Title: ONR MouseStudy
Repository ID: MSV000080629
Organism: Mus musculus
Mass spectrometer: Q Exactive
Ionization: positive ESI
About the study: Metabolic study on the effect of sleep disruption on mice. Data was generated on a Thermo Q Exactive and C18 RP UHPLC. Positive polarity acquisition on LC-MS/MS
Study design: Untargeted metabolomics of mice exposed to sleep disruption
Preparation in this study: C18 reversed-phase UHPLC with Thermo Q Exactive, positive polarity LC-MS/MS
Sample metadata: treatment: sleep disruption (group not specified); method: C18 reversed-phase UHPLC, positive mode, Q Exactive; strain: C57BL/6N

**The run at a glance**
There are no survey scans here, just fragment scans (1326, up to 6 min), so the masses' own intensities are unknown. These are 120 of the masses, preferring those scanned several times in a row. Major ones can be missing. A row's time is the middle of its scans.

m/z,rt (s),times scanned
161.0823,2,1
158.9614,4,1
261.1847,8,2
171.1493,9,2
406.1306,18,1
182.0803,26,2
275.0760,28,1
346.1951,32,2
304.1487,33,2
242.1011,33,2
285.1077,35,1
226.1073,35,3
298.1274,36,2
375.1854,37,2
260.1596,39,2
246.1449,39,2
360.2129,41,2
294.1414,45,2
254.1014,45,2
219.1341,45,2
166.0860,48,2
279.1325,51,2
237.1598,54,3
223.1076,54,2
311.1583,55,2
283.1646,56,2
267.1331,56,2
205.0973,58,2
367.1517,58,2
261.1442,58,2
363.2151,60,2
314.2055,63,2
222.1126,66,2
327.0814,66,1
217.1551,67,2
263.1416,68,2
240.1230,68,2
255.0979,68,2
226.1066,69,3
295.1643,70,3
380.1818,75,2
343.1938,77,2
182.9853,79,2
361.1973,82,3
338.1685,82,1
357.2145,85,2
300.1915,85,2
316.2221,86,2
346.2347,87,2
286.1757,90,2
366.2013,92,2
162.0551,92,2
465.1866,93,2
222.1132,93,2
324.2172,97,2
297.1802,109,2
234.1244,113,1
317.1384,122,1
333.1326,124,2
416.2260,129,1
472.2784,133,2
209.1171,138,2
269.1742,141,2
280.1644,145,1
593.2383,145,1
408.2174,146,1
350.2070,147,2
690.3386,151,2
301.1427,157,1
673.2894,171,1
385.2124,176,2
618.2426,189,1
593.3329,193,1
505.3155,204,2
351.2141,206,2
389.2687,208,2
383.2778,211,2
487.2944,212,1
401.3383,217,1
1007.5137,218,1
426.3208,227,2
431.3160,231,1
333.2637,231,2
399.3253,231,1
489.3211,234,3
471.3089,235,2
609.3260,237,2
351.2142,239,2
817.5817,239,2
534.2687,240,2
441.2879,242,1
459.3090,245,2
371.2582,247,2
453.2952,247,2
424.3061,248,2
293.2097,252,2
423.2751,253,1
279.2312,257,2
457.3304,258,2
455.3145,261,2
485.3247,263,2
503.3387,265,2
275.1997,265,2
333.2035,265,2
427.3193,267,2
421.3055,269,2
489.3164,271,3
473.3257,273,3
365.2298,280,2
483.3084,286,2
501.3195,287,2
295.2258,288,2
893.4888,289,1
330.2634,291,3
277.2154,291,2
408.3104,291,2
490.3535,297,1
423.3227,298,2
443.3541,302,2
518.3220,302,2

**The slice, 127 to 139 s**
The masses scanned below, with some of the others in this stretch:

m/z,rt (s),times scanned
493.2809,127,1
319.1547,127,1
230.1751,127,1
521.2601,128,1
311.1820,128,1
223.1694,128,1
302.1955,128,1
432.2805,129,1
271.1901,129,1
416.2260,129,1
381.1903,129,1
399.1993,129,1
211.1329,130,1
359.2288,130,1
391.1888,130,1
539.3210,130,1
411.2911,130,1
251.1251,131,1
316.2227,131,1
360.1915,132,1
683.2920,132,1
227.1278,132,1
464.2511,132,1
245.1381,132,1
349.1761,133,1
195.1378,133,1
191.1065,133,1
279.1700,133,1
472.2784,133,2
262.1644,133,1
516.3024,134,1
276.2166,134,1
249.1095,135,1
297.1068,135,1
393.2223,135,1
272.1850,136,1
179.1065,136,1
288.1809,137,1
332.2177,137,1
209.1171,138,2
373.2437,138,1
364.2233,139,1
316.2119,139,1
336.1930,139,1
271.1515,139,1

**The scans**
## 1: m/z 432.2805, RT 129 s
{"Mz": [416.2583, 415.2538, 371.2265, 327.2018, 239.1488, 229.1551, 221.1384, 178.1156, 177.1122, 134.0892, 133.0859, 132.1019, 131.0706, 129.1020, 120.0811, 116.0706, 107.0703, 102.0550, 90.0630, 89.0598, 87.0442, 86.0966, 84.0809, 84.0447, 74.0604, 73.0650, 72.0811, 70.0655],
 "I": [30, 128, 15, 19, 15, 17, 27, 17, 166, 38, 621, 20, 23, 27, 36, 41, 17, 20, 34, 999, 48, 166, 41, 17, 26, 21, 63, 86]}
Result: Likely Nonaethylene glycol, OCCOCCOCCOCCOCCOCCOCCOCCOCCO (C18H38O10, [M+NH4]+). Likely class: Organooxygen compounds.
Annotated peaks:
  m/z 415.2538 C18H39O10+
  m/z 177.1122 C8H17O4+ (piece *CCOCCOCCOCCO)
  m/z 133.0859 C6H13O3+ (piece *CCOCCOCCO)
  m/z 89.0598 C4H9O2+ (piece *CCOCCO)
  m/z 87.0442 C4H7O2+
Possible structures for C18H38O10 [M+NH4]+ (probability):
  83% Nonaethylene glycol, OCCOCCOCCOCCOCCOCCOCCOCCOCCO
  17% other

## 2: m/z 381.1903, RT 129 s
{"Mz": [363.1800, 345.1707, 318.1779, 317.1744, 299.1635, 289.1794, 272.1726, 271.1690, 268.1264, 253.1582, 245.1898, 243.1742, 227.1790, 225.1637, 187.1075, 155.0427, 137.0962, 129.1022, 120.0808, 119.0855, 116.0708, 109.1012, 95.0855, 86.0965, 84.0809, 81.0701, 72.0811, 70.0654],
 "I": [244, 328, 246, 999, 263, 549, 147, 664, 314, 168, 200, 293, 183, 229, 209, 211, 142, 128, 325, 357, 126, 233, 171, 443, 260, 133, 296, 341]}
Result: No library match. No formula scored well. Losses from the precursor: H2O to 363.1800, 2 H2O to 345.1707, CH2O2 + H2O to 317.1744. Low-mass fragments fit 120.0808 C8H10N+, 119.0855 C9H11+, 116.0708 C5H10NO2+, 109.1012 C8H13+, 95.0855 C7H11+, 86.0965 C5H12N+, 84.0809 C5H10N+, 81.0701 C6H9+, 72.0811 C4H10N+, 70.0654 C4H8N+. Often a marker: 120.0808 (phenylalanine immonium), 86.0965 (leucine or isoleucine immonium), 84.0809 (lysine or pipecolate immonium); isomers are possible.

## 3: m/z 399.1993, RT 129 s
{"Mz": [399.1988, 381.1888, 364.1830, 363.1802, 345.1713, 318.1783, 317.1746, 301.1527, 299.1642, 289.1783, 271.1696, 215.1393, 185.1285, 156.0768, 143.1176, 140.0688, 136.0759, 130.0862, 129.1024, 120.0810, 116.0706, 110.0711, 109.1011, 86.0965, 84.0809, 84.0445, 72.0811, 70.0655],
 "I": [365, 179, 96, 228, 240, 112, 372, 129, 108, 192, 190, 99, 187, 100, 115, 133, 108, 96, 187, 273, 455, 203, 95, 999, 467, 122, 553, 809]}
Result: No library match. No formula scored well. Losses from the precursor: H2O to 381.1888, 2 H2O to 363.1802. Low-mass fragments fit 129.1024 C6H13N2O+, 120.0810 C8H10N+, 116.0706 C5H10NO2+, 110.0711 C5H8N3+, 109.1011 C8H13+, 86.0965 C5H12N+, 84.0809 C5H10N+, 84.0445 C4H6NO+, 72.0811 C4H10N+, 70.0655 C4H8N+. Often a marker: 120.0810 (phenylalanine immonium), 110.0711 (histidine immonium), 86.0965 (leucine or isoleucine immonium); isomers are possible.

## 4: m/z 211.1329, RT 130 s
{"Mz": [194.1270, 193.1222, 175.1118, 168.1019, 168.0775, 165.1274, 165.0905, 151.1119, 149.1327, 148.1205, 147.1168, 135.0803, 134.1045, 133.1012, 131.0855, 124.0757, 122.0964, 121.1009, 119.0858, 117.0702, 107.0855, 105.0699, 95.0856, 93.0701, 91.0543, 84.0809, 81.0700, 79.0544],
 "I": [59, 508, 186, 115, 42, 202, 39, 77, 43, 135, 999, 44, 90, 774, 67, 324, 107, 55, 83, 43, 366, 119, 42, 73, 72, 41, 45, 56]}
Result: A weak lead: FA 12:3;O, C12H18O3, [M+H]+.
Annotated peaks:
  m/z 193.1222 C12H17O2+
  m/z 175.1118 C12H15O+
  m/z 165.1274 C11H17O+
  m/z 151.1119 C10H15O+
  m/z 149.1327 C11H17+
  m/z 147.1168 C11H15+
  m/z 135.0803 C9H11O+
  m/z 133.1012 C10H13+
  m/z 131.0855 C10H11+
  m/z 121.1009 C9H13+
  m/z 119.0858 C9H11+
  m/z 117.0702 C9H9+
  m/z 107.0855 C8H11+
  m/z 105.0699 C8H9+
  m/z 95.0856 C7H11+
  m/z 93.0701 C7H9+
  m/z 91.0543 C7H7+
  m/z 81.0700 C6H9+
  m/z 79.0544 C6H7+

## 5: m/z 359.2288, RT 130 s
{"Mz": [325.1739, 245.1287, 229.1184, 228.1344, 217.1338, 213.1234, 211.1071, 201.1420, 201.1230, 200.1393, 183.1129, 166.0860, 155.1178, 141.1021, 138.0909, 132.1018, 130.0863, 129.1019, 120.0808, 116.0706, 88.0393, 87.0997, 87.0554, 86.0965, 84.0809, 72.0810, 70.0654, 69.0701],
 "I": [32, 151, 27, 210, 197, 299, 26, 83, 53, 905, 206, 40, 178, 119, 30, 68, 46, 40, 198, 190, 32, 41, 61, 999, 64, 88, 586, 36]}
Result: Tentatively Asn-Leu-Ile, CCC(C)C(NC(=O)C(CC(C)C)NC(=O)C(N)CC(N)=O)C(=O)O or a related isomer (C16H30N4O5, [M+H]+). Likely class: Polypeptides.
Annotated peaks:
  m/z 245.1287 C14H17N2O2+
  m/z 228.1344 C10H18N3O3+
  m/z 217.1338 C13H17N2O+
  m/z 213.1234 C10H17N2O3+
  m/z 201.1230 C9H17N2O3+
  m/z 200.1393 C9H18N3O2+
  m/z 183.1129 C9H15N2O2+
  m/z 155.1178 C8H15N2O+
  m/z 141.1021 C7H13N2O+
  m/z 132.1018 C6H14NO2+
  m/z 130.0863 C6H12NO2+
  m/z 120.0808 C8H10N+
  m/z 116.0706 C5H10NO2+
  m/z 87.0554 C3H7N2O+
  m/z 86.0965 C5H12N+
  m/z 84.0809 C5H10N+
  m/z 72.0810 C4H10N+
  m/z 70.0654 C4H8N+

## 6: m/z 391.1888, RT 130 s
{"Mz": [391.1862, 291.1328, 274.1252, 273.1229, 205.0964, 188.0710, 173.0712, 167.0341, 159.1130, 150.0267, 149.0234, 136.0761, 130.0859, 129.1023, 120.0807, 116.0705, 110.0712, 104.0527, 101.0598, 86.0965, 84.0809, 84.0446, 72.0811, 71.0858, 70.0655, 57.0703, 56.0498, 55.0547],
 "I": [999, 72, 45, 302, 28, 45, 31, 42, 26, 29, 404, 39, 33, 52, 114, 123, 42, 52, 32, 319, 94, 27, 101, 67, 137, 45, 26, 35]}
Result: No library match. Formula candidates: C17H31N2O6S+, score 0.25. Low-mass fragments fit 136.0761 C8H10NO+, 120.0807 C8H10N+, 116.0705 C5H10NO2+, 86.0965 C5H12N+, 84.0809 C5H10N+, 84.0446 C4H6NO+, 72.0811 C4H10N+, 71.0858 C5H11+, 70.0655 C4H8N+, 57.0703 C4H9+, 56.0498 C3H6N+, 55.0547 C4H7+. Often a marker: 120.0807 (phenylalanine immonium), 86.0965 (leucine or isoleucine immonium), 84.0809 (lysine or pipecolate immonium); isomers are possible.

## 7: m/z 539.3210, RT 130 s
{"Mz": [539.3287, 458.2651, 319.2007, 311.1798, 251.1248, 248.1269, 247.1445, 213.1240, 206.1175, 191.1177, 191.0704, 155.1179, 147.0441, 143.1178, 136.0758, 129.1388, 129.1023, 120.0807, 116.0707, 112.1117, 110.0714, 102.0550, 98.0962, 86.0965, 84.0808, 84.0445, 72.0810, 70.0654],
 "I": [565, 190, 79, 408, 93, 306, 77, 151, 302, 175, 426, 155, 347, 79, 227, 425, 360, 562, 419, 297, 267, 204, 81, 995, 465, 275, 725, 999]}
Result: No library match. No formula scored well. Low-mass fragments fit 129.1388 C7H17N2+, 120.0807 C8H10N+, 116.0707 C5H10NO2+, 112.1117 C7H14N+, 102.0550 C4H8NO2+, 98.0962 C6H12N+, 86.0965 C5H12N+, 84.0808 C5H10N+, 84.0445 C4H6NO+, 72.0810 C4H10N+, 70.0654 C4H8N+. Often a marker: 120.0807 (phenylalanine immonium), 86.0965 (leucine or isoleucine immonium), 84.0808 (lysine or pipecolate immonium); isomers are possible.

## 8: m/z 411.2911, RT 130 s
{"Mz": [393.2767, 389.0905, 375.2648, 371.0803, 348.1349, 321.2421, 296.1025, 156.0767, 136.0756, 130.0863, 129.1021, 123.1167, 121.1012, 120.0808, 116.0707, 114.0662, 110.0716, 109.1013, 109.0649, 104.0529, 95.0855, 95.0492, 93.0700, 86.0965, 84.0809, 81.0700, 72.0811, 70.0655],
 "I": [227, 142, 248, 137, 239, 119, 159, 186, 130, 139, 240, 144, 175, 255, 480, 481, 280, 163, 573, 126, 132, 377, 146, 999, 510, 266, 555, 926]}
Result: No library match. No formula scored well. Low-mass fragments fit 123.1167 C9H15+, 121.1012 C9H13+, 120.0808 C8H10N+, 116.0707 C5H10NO2+, 109.1013 C8H13+, 95.0855 C7H11+, 93.0700 C7H9+, 86.0965 C5H12N+, 84.0809 C5H10N+, 81.0700 C6H9+, 72.0811 C4H10N+, 70.0655 C4H8N+. Often a marker: 120.0808 (phenylalanine immonium), 86.0965 (leucine or isoleucine immonium), 84.0809 (lysine or pipecolate immonium); isomers are possible.

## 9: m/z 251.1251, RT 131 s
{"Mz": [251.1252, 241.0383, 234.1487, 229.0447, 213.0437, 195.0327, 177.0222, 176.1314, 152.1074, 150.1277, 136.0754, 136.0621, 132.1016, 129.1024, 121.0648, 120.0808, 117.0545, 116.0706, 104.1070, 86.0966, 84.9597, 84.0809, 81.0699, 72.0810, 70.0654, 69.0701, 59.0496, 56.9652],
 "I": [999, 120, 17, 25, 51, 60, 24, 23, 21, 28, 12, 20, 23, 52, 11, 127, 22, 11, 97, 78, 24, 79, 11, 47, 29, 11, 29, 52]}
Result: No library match. No formula scored well. Low-mass fragments fit 120.0808 C8H10N+, 117.0545 C5H9O3+, 116.0706 C5H10NO2+, 104.1070 C5H14NO+, 86.0966 C5H12N+, 84.0809 C5H10N+, 81.0699 C6H9+, 72.0810 C4H10N+, 70.0654 C4H8N+, 69.0701 C5H9+, 59.0496 C3H7O+. Often a marker: 120.0808 (phenylalanine immonium), 104.1070 (choline), 86.0966 (leucine or isoleucine immonium); isomers are possible.

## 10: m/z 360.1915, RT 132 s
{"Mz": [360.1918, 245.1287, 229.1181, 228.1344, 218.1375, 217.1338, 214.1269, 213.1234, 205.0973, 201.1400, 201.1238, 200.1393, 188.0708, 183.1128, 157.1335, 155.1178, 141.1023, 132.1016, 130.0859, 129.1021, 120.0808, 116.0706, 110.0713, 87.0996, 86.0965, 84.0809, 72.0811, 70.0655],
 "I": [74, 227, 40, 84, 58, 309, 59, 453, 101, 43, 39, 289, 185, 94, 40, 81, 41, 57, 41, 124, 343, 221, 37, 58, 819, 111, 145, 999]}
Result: Likely Phe-Pro-Pro, NC(Cc1ccccc1)C(=O)N1CCCC1C(=O)N1CCCC1C(=O)O or a close isomer (C19H25N3O4, [M+H]+). Likely class: Polypeptides.
Annotated peaks:
  m/z 360.1918 C19H26N3O4+ precursor
  m/z 245.1287 C14H17N2O2+
  m/z 229.1181 C10H17N2O4+
  m/z 228.1344 C10H18N3O3+
  m/z 217.1338 C13H17N2O+
  m/z 213.1234 C10H17N2O3+
  m/z 205.0973 C11H13N2O2+
  m/z 200.1393 C9H18N3O2+
  m/z 188.0708 C11H10NO2+
  m/z 183.1128 C9H15N2O2+
  m/z 157.1335 C8H17N2O+
  m/z 155.1178 C8H15N2O+
  m/z 141.1023 C7H13N2O+
  m/z 132.1016 C6H14NO2+
  m/z 130.0859 C6H12NO2+
  m/z 129.1021 C6H13N2O+
  m/z 120.0808 C8H10N+
  m/z 116.0706 C5H10NO2+
  m/z 86.0965 C5H12N+
  m/z 84.0809 C5H10N+
  m/z 72.0811 C4H10N+
  m/z 70.0655 C4H8N+

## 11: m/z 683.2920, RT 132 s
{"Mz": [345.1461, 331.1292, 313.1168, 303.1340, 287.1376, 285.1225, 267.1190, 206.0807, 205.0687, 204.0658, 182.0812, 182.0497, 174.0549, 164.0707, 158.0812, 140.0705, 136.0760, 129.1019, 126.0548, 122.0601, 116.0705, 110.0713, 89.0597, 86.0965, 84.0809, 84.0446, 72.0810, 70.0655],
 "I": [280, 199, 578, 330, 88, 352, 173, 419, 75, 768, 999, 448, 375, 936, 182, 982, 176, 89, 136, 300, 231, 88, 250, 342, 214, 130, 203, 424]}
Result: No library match. No formula scored well. Low-mass fragments fit 136.0760 C8H10NO+, 116.0705 C5H10NO2+, 89.0597 C4H9O2+, 86.0965 C5H12N+, 84.0809 C5H10N+, 84.0446 C4H6NO+, 72.0810 C4H10N+, 70.0655 C4H8N+. Often a marker: 136.0760 (tyrosine immonium), 89.0597 (polyethylene glycol unit), 86.0965 (leucine or isoleucine immonium); isomers are possible.

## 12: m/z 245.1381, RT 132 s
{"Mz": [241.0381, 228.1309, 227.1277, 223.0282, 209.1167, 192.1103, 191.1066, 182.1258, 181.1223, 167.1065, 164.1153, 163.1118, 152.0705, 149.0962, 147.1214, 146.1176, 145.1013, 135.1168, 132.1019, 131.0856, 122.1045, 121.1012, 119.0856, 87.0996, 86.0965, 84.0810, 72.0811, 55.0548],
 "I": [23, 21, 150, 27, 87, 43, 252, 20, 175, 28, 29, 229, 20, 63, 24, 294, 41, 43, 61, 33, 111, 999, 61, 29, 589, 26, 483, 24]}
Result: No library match. No formula scored well. Losses from the precursor: H2O to 227.1277, 3 H2O to 191.1066, CH2O2 + H2O to 181.1223. Low-mass fragments fit 121.1012 C9H13+, 86.0965 C5H12N+, 72.0811 C4H10N+. Often a marker: 86.0965 (leucine or isoleucine immonium); isomers are possible.

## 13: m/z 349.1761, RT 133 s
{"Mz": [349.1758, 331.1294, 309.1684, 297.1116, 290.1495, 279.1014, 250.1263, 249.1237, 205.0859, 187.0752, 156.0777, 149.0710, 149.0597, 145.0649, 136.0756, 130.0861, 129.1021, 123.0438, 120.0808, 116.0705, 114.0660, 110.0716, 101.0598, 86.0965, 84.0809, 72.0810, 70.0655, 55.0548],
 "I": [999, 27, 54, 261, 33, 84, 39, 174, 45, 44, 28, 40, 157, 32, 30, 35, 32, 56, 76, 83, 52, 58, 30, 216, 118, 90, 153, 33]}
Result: Best ion formula, uncertain: C18H25N2O5+. This scan alone may not settle the call.
Annotated peaks:
  m/z 349.1758 C18H25N2O5+ precursor
  m/z 309.1684 C17H25O5+
  m/z 290.1495 C17H22O4+•
  m/z 249.1237 C13H17N2O3+
  m/z 205.0859 C12H13O3+
  m/z 187.0752 C12H11O2+
  m/z 149.0710 C8H9N2O+
  m/z 149.0597 C9H9O2+
  m/z 145.0649 C10H9O+
  m/z 136.0756 C8H10NO+
  m/z 130.0861 C6H12NO2+
  m/z 129.1021 C6H13N2O+
  m/z 123.0438 C7H7O2+
  m/z 120.0808 C8H10N+
  m/z 116.0705 C5H10NO2+
  m/z 101.0598 C5H9O2+
  m/z 86.0965 C5H12N+
  m/z 84.0809 C5H10N+
  m/z 72.0810 C4H10N+
  m/z 70.0655 C4H8N+
  m/z 55.0548 C4H7+

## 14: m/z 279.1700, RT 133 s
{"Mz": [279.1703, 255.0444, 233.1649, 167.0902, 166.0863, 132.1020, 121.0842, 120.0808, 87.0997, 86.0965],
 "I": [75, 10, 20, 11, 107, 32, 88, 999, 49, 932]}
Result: Tentatively H-Leu-Phe-OH, CC(C)CC(N)C(=O)NC(Cc1ccccc1)C(=O)O or a related isomer (C15H22N2O3, [M+H]+). Likely class: Carboxylic acids and derivatives.
Annotated peaks:
  m/z 279.1703 C15H23N2O3+ precursor
  m/z 166.0863 C9H12NO2+
  m/z 120.0808 C8H10N+
  m/z 86.0965 C5H12N+

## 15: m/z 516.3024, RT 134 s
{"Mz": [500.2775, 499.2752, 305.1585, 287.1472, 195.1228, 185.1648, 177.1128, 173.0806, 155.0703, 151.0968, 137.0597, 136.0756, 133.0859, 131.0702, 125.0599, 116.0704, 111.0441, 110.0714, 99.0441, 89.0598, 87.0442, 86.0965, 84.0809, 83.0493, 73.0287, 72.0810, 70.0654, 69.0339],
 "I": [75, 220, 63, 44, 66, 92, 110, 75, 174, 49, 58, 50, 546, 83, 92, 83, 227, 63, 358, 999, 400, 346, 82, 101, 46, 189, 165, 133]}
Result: Best ion formula, uncertain: C22H46NO12+.
Annotated peaks:
  m/z 499.2752 C22H43O12+
  m/z 195.1228 C8H19O5+
  m/z 177.1128 C8H17O4+
  m/z 173.0806 C8H13O4+
  m/z 155.0703 C8H11O3+
  m/z 151.0968 C6H15O4+
  m/z 137.0597 C8H9O2+
  m/z 133.0859 C6H13O3+
  m/z 131.0702 C6H11O3+
  m/z 125.0599 C7H9O2+
  m/z 111.0441 C6H7O2+
  m/z 99.0441 C5H7O2+
  m/z 89.0598 C4H9O2+
  m/z 87.0442 C4H7O2+
  m/z 83.0493 C5H7O+
  m/z 73.0287 C3H5O2+
  m/z 69.0339 C4H5O+

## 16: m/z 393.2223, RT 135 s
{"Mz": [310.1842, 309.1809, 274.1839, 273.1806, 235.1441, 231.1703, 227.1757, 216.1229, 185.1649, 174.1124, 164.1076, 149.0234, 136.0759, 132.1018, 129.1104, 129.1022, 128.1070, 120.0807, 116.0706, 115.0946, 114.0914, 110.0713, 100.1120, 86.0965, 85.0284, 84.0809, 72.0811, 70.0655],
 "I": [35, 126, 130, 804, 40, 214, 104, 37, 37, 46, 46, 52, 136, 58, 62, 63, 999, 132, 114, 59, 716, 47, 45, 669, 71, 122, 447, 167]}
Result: C17H33N2O8+; most likely C17H32N2O8 as [M+H]+. No structure assigned. Likely class: Carboxylic acids and derivatives.
Annotated peaks:
  m/z 309.1809 C16H25N2O4+
  m/z 273.1806 C13H25N2O4+
  m/z 231.1703 C11H23N2O3+
  m/z 227.1757 C12H23N2O2+
  m/z 174.1124 C8H16NO3+
  m/z 164.1076 C10H14NO+
  m/z 149.0234 C8H5O3+
  m/z 136.0759 C8H10NO+
  m/z 132.1018 C6H14NO2+
  m/z 129.1022 C6H13N2O+
  m/z 128.1070 C7H14NO+
  m/z 120.0807 C8H10N+
  m/z 116.0706 C5H10NO2+
  m/z 114.0914 C6H12NO+
  m/z 100.1120 C6H14N+
  m/z 86.0965 C5H12N+
  m/z 85.0284 C4H5O2+
  m/z 84.0809 C5H10N+
  m/z 72.0811 C4H10N+
  m/z 70.0655 C4H8N+

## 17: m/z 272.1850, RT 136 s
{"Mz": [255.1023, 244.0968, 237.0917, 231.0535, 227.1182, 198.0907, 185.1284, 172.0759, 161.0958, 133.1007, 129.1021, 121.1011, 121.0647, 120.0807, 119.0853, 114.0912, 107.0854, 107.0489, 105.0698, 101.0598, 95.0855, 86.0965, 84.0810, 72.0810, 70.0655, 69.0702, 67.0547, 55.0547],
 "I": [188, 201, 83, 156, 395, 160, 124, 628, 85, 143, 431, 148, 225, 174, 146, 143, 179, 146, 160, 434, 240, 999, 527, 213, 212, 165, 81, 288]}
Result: Best ion formula, uncertain: C14H26NO4+. This scan alone may not settle the call.
Annotated peaks:
  m/z 161.0958 C11H13O+
  m/z 133.1007 C10H13+
  m/z 121.1011 C9H13+
  m/z 121.0647 C8H9O+
  m/z 120.0807 C8H10N+
  m/z 119.0853 C9H11+
  m/z 114.0912 C6H12NO+
  m/z 107.0854 C8H11+
  m/z 107.0489 C7H7O+
  m/z 105.0698 C8H9+
  m/z 101.0598 C5H9O2+
  m/z 95.0855 C7H11+
  m/z 86.0965 C5H12N+
  m/z 84.0810 C5H10N+
  m/z 72.0810 C4H10N+
  m/z 70.0655 C4H8N+
  m/z 69.0702 C5H9+
  m/z 67.0547 C5H7+
  m/z 55.0547 C4H7+

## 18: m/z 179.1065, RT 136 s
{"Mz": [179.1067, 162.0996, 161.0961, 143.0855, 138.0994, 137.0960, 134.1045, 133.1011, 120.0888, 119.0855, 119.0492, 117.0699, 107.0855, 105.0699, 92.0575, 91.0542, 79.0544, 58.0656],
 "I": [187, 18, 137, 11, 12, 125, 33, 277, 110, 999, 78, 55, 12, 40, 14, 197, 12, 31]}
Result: C11H15O2+; most likely C11H14O2 as [M+H]+. No structure assigned.
Annotated peaks:
  m/z 179.1067 C11H15O2+ precursor
  m/z 161.0961 C11H13O+
  m/z 137.0960 C9H13O+
  m/z 133.1011 C10H13+
  m/z 119.0855 C9H11+
  m/z 119.0492 C8H7O+
  m/z 117.0699 C9H9+
  m/z 105.0699 C8H9+
  m/z 91.0542 C7H7+

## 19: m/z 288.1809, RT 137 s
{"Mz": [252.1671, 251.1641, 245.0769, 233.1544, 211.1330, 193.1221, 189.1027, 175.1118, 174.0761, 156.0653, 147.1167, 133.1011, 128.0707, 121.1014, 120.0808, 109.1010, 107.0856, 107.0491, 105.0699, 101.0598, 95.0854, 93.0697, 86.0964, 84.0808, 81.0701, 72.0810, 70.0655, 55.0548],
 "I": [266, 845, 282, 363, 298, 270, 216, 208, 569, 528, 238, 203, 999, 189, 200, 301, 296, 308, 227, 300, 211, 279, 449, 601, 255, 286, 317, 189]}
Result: Best ion formula, uncertain: C14H26NO5+.
Annotated peaks:
  m/z 211.1330 C12H19O3+
  m/z 193.1221 C12H17O2+
  m/z 175.1118 C12H15O+
  m/z 174.0761 C7H12NO4+
  m/z 156.0653 C7H10NO3+
  m/z 147.1167 C11H15+
  m/z 133.1011 C10H13+
  m/z 128.0707 C6H10NO2+
  m/z 121.1014 C9H13+
  m/z 120.0808 C8H10N+
  m/z 109.1010 C8H13+
  m/z 107.0856 C8H11+
  m/z 107.0491 C7H7O+
  m/z 105.0699 C8H9+
  m/z 101.0598 C5H9O2+
  m/z 95.0854 C7H11+
  m/z 93.0697 C7H9+
  m/z 86.0964 C5H12N+
  m/z 84.0808 C5H10N+
  m/z 81.0701 C6H9+
  m/z 72.0810 C4H10N+
  m/z 70.0655 C4H8N+
  m/z 55.0548 C4H7+

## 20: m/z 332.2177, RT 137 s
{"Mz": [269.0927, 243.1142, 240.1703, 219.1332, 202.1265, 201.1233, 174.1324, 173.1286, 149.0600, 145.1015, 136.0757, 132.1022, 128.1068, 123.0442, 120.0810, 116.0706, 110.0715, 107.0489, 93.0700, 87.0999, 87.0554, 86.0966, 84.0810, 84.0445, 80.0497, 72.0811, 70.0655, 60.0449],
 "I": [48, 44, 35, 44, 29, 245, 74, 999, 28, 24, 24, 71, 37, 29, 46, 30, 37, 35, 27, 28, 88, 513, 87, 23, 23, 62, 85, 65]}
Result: C15H30N3O5+; most likely C15H29N3O5 as [M+H]+. No structure assigned. Likely class: Carboxylic acids and derivatives.
Annotated peaks:
  m/z 219.1332 C9H19N2O4+
  m/z 201.1233 C9H17N2O3+
  m/z 173.1286 C8H17N2O2+
  m/z 132.1022 C6H14NO2+
  m/z 120.0810 C8H10N+
  m/z 87.0554 C3H7N2O+
  m/z 86.0966 C5H12N+
  m/z 84.0810 C5H10N+
  m/z 72.0811 C4H10N+
  m/z 70.0655 C4H8N+
  m/z 60.0449 C2H6NO+
Possible structures for C15H29N3O5 [M+H]+ (probability):
  16% Ser-Ile-Ile, CCC(C)C(NC(=O)C(NC(=O)C(N)CO)C(C)CC)C(=O)O
  10% Ser-Ile-Leu, CCC(C)C(NC(=O)C(N)CO)C(=O)NC(CC(C)C)C(=O)O
  4% Ser-Leu-Leu, CC(C)CC(NC(=O)C(CC(C)C)NC(=O)C(N)CO)C(=O)O
  4% Ser-Leu-Ile, CCC(C)C(NC(=O)C(CC(C)C)NC(=O)C(N)CO)C(=O)O
  66% other

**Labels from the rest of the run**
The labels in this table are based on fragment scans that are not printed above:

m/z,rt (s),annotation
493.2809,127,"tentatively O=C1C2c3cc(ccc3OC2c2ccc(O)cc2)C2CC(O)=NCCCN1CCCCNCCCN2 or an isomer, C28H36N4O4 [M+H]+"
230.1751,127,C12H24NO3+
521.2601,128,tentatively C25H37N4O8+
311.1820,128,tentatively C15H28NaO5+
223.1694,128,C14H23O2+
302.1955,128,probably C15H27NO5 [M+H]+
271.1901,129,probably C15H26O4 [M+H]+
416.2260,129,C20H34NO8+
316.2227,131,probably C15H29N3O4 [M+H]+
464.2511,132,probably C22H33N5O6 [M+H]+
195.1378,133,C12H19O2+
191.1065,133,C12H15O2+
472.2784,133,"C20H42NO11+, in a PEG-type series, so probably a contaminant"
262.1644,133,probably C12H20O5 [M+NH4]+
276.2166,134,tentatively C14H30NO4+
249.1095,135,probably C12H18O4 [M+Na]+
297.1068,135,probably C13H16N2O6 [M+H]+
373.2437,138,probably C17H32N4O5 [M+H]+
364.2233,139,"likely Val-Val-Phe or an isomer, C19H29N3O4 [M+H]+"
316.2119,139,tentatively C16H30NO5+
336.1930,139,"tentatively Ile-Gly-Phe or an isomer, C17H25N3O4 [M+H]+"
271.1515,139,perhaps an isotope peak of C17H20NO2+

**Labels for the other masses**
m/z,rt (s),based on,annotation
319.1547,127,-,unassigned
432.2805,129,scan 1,"likely Nonaethylene glycol, C18H38O10 [M+NH4]+, usually a lab contaminant"
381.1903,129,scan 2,unassigned
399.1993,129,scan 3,unassigned
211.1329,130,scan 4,"tentatively FA 12:3;O, C12H18O3 [M+H]+"
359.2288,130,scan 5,"tentatively Asn-Leu-Ile or an isomer, C16H30N4O5 [M+H]+"
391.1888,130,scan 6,unassigned
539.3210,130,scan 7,unassigned
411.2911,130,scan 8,unassigned
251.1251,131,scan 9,unassigned
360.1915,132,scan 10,"likely Phe-Pro-Pro or an isomer, C19H25N3O4 [M+H]+"
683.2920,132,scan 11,unassigned
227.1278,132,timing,probably [M+H]+ of the molecule that gives 249.1095 (C12H18O4)
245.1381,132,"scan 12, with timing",probably [M+H]+ of the molecule that gives 262.1644 (C12H20O5)
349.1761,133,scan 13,tentatively C18H25N2O5+
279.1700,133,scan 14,"tentatively H-Leu-Phe-OH or an isomer, C15H22N2O3 [M+H]+"
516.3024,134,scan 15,"tentatively C22H46NO12+, in a PEG-type series, so probably a contaminant"
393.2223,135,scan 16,probably C17H32N2O8 [M+H]+
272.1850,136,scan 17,tentatively C14H26NO4+
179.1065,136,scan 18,probably C11H14O2 [M+H]+
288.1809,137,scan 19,tentatively C14H26NO5+
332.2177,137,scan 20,probably C15H29N3O5 [M+H]+
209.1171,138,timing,probably [M+H-2H2O]+ of the molecule that gives 262.1644 (C12H20O5)

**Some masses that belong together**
- At 133 s, 3 masses probably come from one molecule, C12H20O5: 262.1644 [M+NH4]+, 245.1381 [M+H]+ and 209.1171 [M+H-2H2O]+.
- At 135 s, 2 masses probably come from one molecule, C12H18O4: 249.1095 [M+Na]+ and 227.1278 [M+H]+.